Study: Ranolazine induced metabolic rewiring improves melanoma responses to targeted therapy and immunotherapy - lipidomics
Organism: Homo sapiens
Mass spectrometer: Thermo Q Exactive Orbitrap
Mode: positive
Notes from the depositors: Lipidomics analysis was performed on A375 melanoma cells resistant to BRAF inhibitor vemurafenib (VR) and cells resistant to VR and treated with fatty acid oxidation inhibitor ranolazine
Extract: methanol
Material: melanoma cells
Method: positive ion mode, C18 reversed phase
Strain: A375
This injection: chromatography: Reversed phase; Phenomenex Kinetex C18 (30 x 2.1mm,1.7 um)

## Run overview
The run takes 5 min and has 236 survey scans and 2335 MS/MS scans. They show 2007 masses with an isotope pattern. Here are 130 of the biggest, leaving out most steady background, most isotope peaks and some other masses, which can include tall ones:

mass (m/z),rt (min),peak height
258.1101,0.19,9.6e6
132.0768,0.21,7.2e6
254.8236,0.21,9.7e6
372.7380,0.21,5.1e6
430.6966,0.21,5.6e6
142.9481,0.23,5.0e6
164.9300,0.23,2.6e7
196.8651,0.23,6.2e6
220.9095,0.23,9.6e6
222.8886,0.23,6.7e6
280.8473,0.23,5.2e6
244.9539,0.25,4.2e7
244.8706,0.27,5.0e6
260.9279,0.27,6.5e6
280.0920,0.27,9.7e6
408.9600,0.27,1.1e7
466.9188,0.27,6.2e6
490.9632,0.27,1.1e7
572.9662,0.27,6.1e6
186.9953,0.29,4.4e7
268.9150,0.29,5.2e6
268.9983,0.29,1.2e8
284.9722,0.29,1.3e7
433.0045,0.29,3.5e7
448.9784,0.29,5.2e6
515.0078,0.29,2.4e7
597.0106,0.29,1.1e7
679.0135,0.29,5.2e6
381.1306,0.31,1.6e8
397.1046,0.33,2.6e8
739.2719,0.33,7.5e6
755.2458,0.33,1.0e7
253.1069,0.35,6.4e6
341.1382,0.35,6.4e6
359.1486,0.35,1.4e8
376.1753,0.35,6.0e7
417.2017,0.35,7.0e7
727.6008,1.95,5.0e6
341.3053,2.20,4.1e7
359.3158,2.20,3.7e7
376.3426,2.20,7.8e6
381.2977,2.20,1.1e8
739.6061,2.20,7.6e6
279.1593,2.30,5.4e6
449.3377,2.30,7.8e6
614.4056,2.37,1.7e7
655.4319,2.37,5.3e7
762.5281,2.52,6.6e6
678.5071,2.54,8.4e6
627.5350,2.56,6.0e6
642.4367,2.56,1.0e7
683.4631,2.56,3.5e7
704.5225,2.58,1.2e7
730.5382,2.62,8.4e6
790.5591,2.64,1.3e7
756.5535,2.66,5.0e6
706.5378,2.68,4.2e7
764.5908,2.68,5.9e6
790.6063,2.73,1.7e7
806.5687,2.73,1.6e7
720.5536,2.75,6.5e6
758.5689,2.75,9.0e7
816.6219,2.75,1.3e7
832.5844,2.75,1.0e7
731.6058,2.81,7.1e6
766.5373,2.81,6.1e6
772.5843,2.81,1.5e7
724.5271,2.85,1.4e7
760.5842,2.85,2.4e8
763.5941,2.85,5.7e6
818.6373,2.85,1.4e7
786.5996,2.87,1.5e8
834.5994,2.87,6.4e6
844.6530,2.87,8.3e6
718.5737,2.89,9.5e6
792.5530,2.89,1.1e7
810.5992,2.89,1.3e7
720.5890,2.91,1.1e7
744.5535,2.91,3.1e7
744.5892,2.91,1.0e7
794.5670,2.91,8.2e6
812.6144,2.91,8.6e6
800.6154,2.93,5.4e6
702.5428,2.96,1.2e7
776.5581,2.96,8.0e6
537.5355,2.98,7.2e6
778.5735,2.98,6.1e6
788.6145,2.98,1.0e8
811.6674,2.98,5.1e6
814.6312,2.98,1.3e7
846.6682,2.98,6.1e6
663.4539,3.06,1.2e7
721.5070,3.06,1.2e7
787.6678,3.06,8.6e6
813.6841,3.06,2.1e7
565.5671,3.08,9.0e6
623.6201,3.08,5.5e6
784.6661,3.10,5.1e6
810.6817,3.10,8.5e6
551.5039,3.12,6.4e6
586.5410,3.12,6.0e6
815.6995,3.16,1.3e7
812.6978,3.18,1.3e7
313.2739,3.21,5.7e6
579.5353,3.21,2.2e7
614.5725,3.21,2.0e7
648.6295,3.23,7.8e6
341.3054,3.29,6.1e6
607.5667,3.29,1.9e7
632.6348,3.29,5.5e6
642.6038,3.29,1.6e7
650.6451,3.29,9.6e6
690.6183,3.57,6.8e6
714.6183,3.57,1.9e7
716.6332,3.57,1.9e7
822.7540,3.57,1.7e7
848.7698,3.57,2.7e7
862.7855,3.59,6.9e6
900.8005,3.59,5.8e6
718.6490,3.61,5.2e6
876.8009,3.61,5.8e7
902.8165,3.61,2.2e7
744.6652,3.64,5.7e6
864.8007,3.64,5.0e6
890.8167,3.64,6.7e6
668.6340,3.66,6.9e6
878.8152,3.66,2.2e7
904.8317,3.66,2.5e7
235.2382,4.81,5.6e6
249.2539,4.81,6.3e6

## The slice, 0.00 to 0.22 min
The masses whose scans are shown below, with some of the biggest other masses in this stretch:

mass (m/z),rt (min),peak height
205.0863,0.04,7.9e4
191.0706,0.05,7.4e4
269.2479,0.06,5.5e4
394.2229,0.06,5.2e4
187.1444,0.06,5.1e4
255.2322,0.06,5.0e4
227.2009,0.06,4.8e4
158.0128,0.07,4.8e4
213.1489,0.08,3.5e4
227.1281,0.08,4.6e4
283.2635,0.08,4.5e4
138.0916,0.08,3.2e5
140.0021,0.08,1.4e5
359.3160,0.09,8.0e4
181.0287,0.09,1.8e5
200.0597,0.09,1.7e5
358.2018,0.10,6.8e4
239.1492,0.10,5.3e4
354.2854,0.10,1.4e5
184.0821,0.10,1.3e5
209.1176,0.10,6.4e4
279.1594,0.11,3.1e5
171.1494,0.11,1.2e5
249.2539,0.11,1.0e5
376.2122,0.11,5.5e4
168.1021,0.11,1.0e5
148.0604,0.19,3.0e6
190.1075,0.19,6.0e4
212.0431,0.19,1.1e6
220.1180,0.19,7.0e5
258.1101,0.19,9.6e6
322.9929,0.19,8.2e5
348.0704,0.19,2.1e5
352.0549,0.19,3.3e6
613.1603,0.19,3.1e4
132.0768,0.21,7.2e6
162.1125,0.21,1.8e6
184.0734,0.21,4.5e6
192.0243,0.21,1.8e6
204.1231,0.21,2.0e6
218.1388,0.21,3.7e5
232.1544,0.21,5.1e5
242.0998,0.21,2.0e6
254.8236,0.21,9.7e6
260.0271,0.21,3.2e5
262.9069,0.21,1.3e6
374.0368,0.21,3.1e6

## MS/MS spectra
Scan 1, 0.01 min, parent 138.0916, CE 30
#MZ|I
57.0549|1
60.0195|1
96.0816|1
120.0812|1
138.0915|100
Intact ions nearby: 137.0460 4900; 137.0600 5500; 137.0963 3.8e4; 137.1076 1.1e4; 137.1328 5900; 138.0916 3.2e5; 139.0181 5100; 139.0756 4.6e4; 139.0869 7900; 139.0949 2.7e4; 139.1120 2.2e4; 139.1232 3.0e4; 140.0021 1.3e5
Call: Ion C8H12NO+, likely [M+H]+ of C8H11NO; structure open.
Peaks: m/z 96.0816 C6H10N+ (loss of C2H2O); m/z 120.0812 C8H10N+ (loss of H2O); m/z 138.0915 C8H12NO+ (precursor)
Structure candidates for C8H11NO [M+H]+, most likely first: 2-Acetyl-1-ethylpyrrole, CCn1cccc1C(C)=O 0.41; 6-methyl-1-azabicyclo[4.2.0]oct-3-en-8-one, CC12CC=CCN1C(=O)C2 0.04; not listed 0.55

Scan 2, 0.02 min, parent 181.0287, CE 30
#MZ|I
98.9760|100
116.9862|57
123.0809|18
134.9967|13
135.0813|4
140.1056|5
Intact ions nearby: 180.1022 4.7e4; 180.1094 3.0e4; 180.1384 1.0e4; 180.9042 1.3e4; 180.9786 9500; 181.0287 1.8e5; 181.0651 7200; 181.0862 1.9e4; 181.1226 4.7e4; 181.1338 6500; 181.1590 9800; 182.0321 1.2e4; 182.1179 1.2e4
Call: Reads as inorganic or metal-containing ion.

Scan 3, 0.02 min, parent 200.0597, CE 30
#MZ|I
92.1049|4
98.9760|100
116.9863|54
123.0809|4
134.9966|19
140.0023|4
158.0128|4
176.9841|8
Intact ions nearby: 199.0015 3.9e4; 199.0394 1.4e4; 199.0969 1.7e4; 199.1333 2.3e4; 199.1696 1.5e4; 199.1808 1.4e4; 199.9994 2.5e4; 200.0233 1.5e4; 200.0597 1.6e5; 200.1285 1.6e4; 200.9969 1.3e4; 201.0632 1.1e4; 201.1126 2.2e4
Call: Likely calcium adduct ion: CaC8H13N2Na+.

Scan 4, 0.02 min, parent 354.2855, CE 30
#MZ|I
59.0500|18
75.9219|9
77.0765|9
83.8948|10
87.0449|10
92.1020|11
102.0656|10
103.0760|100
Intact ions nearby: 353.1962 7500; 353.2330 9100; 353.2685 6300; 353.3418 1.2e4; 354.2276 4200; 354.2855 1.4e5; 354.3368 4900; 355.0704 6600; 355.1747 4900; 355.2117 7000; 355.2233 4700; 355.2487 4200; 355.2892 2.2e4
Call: Ion C17H40NO6+, likely [M+NH4]+ of C17H36O6; structure open.
Peaks: m/z 59.0500 C3H7O+; m/z 87.0449 C4H7O2+; m/z 103.0760 C5H11O2+
Structure candidates for C17H36O6 [M+NH4]+, most likely first: CCCCOCCOCCOCOCCOCCOCCCC 0.32; not listed 0.68

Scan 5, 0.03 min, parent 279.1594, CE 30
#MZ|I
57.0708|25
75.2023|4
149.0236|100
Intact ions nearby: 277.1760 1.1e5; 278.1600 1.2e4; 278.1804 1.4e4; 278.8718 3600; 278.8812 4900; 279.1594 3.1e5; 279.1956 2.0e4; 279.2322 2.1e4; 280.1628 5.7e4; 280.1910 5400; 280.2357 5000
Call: [M+H]+ of C16H22O4; a weak lead is Dibutyl phthalate, CCCCOC(=O)c1ccccc1C(=O)OCCCC or something close to it. Class: Benzene and substituted derivatives.
Peaks: m/z 57.0708 C4H9+; m/z 149.0236 C8H5O3+ (loss of C8H18O)
Structure candidates for C16H22O4 [M+H]+, most likely first: Dibutyl phthalate, CCCCOC(=O)c1ccccc1C(=O)OCCCC 0.41; Diisobutyl phthalate, CC(C)COC(=O)c1ccccc1C(=O)OCC(C)C 0.10; MEHP, CCCCC(CC)COC(=O)c1ccccc1C(=O)O 0.07; Octyl hydrogen phthalate, CCCCCCCCOC(=O)c1ccccc1C(=O)O 0.05; not listed 0.37

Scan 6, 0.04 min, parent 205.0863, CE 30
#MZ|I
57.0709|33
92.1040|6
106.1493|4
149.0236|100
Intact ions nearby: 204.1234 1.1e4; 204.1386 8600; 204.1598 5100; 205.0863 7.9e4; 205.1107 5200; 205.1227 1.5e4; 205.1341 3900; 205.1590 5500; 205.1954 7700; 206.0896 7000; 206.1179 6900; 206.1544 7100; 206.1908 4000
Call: Tentative composition C12H13O3+.
Peaks: m/z 57.0709 C4H9+ (loss of C8H4O3); m/z 149.0236 C8H5O3+ (loss of C4H8)

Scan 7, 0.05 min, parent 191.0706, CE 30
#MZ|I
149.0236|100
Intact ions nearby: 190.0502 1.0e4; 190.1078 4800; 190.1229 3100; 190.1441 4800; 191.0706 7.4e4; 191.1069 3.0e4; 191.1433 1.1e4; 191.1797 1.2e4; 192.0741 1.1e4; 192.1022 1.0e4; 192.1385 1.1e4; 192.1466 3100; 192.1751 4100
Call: Ion formula C11H11O3+; adduct and structure open. A better scan would help confirm this.
Peaks: m/z 149.0236 C8H5O3+ (loss of C3H6)
Structure candidates for C11H12O4 [M+H-H2O]+, most likely first: 2-propoxycarbonylbenzoic acid, CCCOC(=O)c1ccccc1C(=O)O 0.28; not listed 0.72

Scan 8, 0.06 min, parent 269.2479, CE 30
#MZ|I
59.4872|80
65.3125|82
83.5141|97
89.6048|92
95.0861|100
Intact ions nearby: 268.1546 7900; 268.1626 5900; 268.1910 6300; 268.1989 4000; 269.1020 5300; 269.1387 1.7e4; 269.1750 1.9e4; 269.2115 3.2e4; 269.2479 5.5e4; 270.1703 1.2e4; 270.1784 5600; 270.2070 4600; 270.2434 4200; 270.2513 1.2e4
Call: Ion formula C17H33O2+; adduct and structure open. A better scan would help confirm this. Much of the strong signal is not assigned to this ion. The spectrum may be mixed.

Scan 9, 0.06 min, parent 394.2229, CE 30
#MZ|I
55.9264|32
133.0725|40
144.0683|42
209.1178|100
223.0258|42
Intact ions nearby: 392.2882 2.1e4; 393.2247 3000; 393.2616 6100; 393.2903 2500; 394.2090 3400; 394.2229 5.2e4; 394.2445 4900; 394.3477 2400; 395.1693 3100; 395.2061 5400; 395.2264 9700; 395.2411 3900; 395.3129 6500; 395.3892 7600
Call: Tentatively Bisphenol A bis(2,3-dihydroxypropyl) ether, CC(C)(c1ccc(OCC(O)CO)cc1)c1ccc(OCC(O)CO)cc1 (C21H28O6, [M+NH4]+).
Peaks: m/z 209.1178 C12H17O3+ (loss of C9H15NO3); m/z 223.0258 C10H7O6+ (loss of C11H25N)
Structure candidates for C21H28O6 [M+NH4]+, most likely first: Bisphenol A bis(2,3-dihydroxypropyl) ether, CC(C)(c1ccc(OCC(O)CO)cc1)c1ccc(OCC(O)CO)cc1 0.65; not listed 0.35

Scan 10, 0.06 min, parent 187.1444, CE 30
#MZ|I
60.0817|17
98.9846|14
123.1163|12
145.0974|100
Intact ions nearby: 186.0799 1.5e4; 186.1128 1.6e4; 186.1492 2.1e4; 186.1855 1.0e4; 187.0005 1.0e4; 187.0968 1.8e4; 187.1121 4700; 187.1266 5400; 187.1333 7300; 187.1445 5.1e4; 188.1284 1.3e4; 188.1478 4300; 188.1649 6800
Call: Tentative composition C9H19N2O2+. A better scan would help confirm this. The spectrum may be mixed.
Peaks: m/z 60.0817 C3H10N+ (loss of C6H9NO2); m/z 145.0974 C6H13N2O2+ (loss of C3H6)

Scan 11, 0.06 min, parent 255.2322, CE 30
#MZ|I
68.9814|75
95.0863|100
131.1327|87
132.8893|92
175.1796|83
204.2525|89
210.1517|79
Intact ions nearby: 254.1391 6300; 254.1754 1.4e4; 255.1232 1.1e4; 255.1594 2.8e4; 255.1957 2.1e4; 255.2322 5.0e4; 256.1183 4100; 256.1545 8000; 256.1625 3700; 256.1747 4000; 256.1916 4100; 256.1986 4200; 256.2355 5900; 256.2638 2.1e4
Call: Tentative composition C16H31O2+. Much of the strong signal is not assigned to this ion. The spectrum may be mixed.

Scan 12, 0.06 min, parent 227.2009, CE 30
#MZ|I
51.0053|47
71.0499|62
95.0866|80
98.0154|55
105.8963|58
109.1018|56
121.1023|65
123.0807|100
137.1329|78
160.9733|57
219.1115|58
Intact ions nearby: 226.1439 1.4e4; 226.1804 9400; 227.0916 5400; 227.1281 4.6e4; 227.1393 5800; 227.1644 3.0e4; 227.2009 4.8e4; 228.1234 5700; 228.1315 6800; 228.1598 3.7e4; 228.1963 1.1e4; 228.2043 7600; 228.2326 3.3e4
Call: Tentative composition C14H27O2+. The spectrum may be mixed.
Peaks: m/z 71.0499 C4H7O+ (loss of C10H20O); m/z 95.0866 C7H11+ (loss of C7H16O2); m/z 109.1018 C8H13+ (loss of C6H14O2); m/z 121.1023 C9H13+; m/z 123.0807 C8H11O+; m/z 137.1329 C10H17+ (loss of C4H10O2)
Structure candidates for C14H26O2 [M+H]+, most likely first: 1-(1-ethoxyethoxymethyl)-3,3,4-trimethylcyclohexene, CCOC(C)OCC1=CC(C)(C)C(C)CC1 0.14; 3-(1-ethoxyethoxy)-3,7-dimethylocta-1,6-diene, C=CC(C)(CCC=C(C)C)OC(C)OCC 0.07; not listed 0.79

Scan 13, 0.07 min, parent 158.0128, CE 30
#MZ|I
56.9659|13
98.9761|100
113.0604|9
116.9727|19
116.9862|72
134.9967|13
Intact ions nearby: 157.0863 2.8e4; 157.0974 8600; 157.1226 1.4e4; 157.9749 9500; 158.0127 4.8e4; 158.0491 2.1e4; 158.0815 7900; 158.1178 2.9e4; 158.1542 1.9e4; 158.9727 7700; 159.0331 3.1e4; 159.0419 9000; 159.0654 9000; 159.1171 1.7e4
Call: Reads as inorganic or metal-containing ion. The spectrum may be mixed.

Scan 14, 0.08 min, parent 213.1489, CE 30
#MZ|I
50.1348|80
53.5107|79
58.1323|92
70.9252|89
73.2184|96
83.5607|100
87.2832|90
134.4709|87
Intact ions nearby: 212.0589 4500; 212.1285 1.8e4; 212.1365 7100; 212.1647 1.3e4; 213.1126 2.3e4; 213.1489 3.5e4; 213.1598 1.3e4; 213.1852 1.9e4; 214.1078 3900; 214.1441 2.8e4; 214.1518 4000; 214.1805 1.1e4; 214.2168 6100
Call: Tentative composition C12H21O3+. A better scan would help confirm this. Much of the strong signal is not assigned to this ion. The spectrum may be mixed.

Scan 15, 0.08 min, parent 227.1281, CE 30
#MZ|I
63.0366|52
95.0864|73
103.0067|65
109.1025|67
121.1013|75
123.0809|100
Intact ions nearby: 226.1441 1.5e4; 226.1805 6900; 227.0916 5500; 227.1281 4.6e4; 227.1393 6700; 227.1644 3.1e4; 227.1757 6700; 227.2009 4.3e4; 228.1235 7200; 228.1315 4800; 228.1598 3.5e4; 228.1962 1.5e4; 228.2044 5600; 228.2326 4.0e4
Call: Tentative composition C12H19O4+. The spectrum may be mixed.
Peaks: m/z 95.0864 C7H11+ (loss of C5H8O4); m/z 109.1025 C8H13+ (loss of C4H6O4); m/z 121.1013 C9H13+ (loss of C3H6O4); m/z 123.0809 C8H11O+ (loss of C4H8O3)

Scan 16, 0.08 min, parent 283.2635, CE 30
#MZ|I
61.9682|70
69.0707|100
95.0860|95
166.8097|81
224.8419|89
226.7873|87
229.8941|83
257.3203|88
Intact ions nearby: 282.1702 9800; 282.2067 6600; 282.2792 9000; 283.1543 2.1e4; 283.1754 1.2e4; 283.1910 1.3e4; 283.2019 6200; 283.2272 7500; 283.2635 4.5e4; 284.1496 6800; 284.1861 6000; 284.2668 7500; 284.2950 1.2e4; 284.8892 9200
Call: Ion formula C18H35O2+; adduct and structure open. Much of the strong signal is not assigned to this ion. The spectrum may be mixed.

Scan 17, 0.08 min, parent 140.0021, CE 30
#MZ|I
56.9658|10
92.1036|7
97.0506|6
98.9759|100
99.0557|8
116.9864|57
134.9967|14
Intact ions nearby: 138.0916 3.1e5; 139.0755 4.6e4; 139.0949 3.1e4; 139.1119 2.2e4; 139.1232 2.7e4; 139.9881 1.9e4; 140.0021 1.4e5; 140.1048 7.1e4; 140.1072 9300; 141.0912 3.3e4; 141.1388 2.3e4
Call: Reads as inorganic or metal-containing ion.

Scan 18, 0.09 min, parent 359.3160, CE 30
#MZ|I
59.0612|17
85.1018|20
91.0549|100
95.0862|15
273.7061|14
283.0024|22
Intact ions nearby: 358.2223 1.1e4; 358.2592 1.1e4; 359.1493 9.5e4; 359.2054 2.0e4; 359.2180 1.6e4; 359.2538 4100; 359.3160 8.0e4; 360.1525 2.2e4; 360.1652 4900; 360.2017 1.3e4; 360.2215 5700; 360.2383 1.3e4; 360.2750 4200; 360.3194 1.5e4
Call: Tentative composition C21H43O4+. A better scan would help confirm this. The spectrum may be mixed.
Peaks: m/z 85.1018 C6H13+; m/z 91.0549 C7H7+; m/z 95.0862 C7H11+

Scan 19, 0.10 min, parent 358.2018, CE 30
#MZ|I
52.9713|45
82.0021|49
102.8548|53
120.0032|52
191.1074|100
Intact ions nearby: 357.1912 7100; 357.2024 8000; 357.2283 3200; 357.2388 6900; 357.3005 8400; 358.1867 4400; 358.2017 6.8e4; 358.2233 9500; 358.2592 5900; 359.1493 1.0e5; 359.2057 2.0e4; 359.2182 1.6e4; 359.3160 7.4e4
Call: Ion formula C21H28NO4+; adduct and structure open. Much of the strong signal is not assigned to this ion.

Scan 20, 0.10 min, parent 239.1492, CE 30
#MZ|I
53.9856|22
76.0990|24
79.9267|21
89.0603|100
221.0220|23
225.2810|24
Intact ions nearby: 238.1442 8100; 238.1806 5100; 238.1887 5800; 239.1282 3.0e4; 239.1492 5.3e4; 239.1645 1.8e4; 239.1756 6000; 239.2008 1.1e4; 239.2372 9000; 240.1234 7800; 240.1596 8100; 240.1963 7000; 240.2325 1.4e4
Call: Ion formula C10H23O6+; adduct and structure open. A better scan would help confirm this. Much of the strong signal is not assigned to this ion. The spectrum may be mixed.

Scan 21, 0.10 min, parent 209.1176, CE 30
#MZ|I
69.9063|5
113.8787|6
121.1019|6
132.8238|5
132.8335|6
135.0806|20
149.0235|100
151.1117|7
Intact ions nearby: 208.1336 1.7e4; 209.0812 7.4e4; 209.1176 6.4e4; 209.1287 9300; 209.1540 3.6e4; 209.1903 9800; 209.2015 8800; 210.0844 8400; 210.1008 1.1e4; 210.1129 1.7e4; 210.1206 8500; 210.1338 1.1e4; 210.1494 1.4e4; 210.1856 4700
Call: Ion formula C12H17O3+; adduct and structure open. May be an in-source fragment. Much of the strong signal is not assigned to this ion. The spectrum may be mixed.

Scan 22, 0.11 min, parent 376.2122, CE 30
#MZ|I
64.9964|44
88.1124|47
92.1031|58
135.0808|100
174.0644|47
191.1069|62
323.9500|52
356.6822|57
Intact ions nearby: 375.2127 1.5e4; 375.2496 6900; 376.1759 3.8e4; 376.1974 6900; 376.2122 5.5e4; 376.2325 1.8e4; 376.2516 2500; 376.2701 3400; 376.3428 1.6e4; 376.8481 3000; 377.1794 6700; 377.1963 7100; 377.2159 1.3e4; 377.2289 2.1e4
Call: Tentative composition C21H30NO5+. Much of the strong signal is not assigned to this ion. The spectrum may be mixed.

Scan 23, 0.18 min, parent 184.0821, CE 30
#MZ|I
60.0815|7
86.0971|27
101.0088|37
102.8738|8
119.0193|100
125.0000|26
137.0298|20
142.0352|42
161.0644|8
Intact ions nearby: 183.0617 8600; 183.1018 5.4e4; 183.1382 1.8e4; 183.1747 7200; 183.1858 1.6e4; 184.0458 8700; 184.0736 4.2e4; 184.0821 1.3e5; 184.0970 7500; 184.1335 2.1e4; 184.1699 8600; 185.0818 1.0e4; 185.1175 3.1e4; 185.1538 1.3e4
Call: Neutral losses: C3H6 to 142.0352. No formula scored well. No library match.

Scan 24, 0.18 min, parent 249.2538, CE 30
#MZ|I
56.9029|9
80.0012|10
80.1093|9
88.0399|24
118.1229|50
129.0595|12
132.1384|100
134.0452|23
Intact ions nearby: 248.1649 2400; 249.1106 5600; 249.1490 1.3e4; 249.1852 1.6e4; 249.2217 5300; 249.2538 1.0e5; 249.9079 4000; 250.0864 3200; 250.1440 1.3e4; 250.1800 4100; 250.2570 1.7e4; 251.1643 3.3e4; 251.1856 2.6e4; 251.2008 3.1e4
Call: Small ions: 118.1229 C6H16NO+. No formula scored well. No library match.

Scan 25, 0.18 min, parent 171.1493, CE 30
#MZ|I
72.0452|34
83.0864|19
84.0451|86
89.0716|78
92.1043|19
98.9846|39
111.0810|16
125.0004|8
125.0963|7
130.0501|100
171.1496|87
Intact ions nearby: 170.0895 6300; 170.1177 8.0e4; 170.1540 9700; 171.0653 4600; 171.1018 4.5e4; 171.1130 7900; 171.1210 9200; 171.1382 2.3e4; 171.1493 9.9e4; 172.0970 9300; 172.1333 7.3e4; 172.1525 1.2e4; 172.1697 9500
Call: Tentative composition C9H19N2O+.
Peaks: m/z 72.0452 C3H6NO+ (loss of C6H13N); m/z 83.0864 C6H11+ (loss of C3H8N2O); m/z 84.0451 C4H6NO+ (loss of C5H13N); m/z 89.0716 C3H9N2O+ (loss of C6H10); m/z 111.0810 C7H11O+ (loss of C2H8N2); m/z 125.0963 C8H13O+ (loss of CH6N2); m/z 171.1496 C9H19N2O+ (precursor)

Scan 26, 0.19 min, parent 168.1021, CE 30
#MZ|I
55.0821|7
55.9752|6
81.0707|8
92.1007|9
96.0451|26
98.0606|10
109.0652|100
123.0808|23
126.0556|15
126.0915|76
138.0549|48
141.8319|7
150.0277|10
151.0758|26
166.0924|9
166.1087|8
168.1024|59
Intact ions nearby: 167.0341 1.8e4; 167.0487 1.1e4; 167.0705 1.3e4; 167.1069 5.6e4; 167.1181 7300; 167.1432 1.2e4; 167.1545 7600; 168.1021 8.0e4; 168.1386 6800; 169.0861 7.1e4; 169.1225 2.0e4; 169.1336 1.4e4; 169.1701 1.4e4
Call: Ion C9H14NO2+, likely [M+H]+ of C9H13NO2; structure open.
Peaks: m/z 81.0707 C6H9+ (loss of C3H5NO2); m/z 96.0451 C5H6NO+ (loss of C4H8O); m/z 98.0606 C5H8NO+ (loss of C4H6O); m/z 109.0652 C7H9O+ (loss of C2H5NO); m/z 123.0808 C8H11O+ (loss of CH3NO); m/z 126.0556 C6H8NO2+ (loss of C3H6); m/z 126.0915 C7H12NO+ (loss of C2H2O); m/z 138.0549 C7H8NO2+ (loss of C2H6); m/z 151.0758 C9H11O2+ (loss of NH3); m/z 168.1024 C9H14NO2+ (precursor)
Structure candidates, most likely first: Azaspirodecanedione, O=C1CC2(CCCC2)CC(=O)N1 as [M+H]+ 0.48; p-Tolyl acetate, CC(=O)Oc1ccc(C)cc1 as [M+NH4]+ 0.12; o-Tolyl acetate, CC(=O)Oc1ccccc1C as [M+NH4]+ 0.04; not listed 0.36

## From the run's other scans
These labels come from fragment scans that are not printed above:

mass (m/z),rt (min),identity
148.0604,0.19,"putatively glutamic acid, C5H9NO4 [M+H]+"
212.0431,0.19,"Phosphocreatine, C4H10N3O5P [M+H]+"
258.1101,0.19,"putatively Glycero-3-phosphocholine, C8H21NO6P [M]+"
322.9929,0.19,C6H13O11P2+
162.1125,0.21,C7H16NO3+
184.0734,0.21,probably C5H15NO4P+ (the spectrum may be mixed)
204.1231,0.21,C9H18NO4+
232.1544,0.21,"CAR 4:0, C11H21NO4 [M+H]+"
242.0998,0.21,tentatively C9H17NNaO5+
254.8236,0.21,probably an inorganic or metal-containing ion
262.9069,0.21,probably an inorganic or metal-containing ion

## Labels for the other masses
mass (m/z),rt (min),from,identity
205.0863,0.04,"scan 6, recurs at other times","tentatively C12H13O3+ (perhaps background, or a peak's tail)"
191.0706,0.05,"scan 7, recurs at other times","probably C11H11O3+ (perhaps background, or a peak's tail)"
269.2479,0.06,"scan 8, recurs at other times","probably C17H33O2+ (the spectrum may be mixed) (perhaps background, or a peak's tail)"
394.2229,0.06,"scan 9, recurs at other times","tentatively Bisphenol A bis(2,3-dihydroxypropyl) ether, C21H28O6 [M+NH4]+, usually a lab contaminant (perhaps background, or a peak's tail)"
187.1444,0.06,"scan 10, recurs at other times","tentatively C9H19N2O2+ (the spectrum may be mixed) (perhaps background, or a peak's tail)"
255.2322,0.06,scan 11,tentatively C16H31O2+ (the spectrum may be mixed)
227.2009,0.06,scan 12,tentatively C14H27O2+ (the spectrum may be mixed)
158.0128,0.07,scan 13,probably an inorganic or metal-containing ion
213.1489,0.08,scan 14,tentatively C12H21O3+ (the spectrum may be mixed)
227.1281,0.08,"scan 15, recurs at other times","tentatively C12H19O4+ (the spectrum may be mixed) (perhaps background, or a peak's tail)"
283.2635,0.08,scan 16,probably C18H35O2+ (the spectrum may be mixed)
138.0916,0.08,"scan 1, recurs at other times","probably C8H11NO [M+H]+ (perhaps background, or a peak's tail)"
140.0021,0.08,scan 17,probably an inorganic or metal-containing ion
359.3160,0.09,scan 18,tentatively C21H43O4+ (the spectrum may be mixed)
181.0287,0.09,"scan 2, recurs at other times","probably an inorganic or metal-containing ion (perhaps background, or a peak's tail)"
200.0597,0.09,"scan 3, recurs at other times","probably a calcium adduct ion (perhaps background, or a peak's tail)"
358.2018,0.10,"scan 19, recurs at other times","probably C21H28NO4+ (the spectrum may be mixed) (perhaps background, or a peak's tail)"
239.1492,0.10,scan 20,probably C10H23O6+ (the spectrum may be mixed)
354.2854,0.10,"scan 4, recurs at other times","probably C17H36O6 [M+NH4]+ (perhaps background, or a peak's tail)"
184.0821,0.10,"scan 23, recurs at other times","unknown (perhaps background, or a peak's tail)"
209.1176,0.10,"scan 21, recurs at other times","probably C12H17O3+ (the spectrum may be mixed) (perhaps background, or a peak's tail)"
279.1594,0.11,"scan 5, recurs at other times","tentatively Dibutyl phthalate or an isomer, C16H22O4 [M+H]+, usually a lab contaminant (perhaps background, or a peak's tail)"
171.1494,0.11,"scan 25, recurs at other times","tentatively C9H19N2O+ (perhaps background, or a peak's tail)"
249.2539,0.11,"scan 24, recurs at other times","unknown (perhaps background, or a peak's tail)"
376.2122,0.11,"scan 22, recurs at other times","tentatively C21H30NO5+ (the spectrum may be mixed) (perhaps background, or a peak's tail)"
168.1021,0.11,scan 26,probably C9H13NO2 [M+H]+
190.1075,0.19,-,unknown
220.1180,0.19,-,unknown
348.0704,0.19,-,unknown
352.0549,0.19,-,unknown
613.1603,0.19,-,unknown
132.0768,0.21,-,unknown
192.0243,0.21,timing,probably [M+2Na-H]+ of the molecule that gives 148.0604 (putatively glutamic acid)
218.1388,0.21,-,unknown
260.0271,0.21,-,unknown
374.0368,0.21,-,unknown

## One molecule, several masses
- At 0.19 min, 2 masses probably come from one molecule, putatively glutamic acid (C5H9NO4): 148.0604 [M+H]+ and 192.0243 [M+2Na-H]+.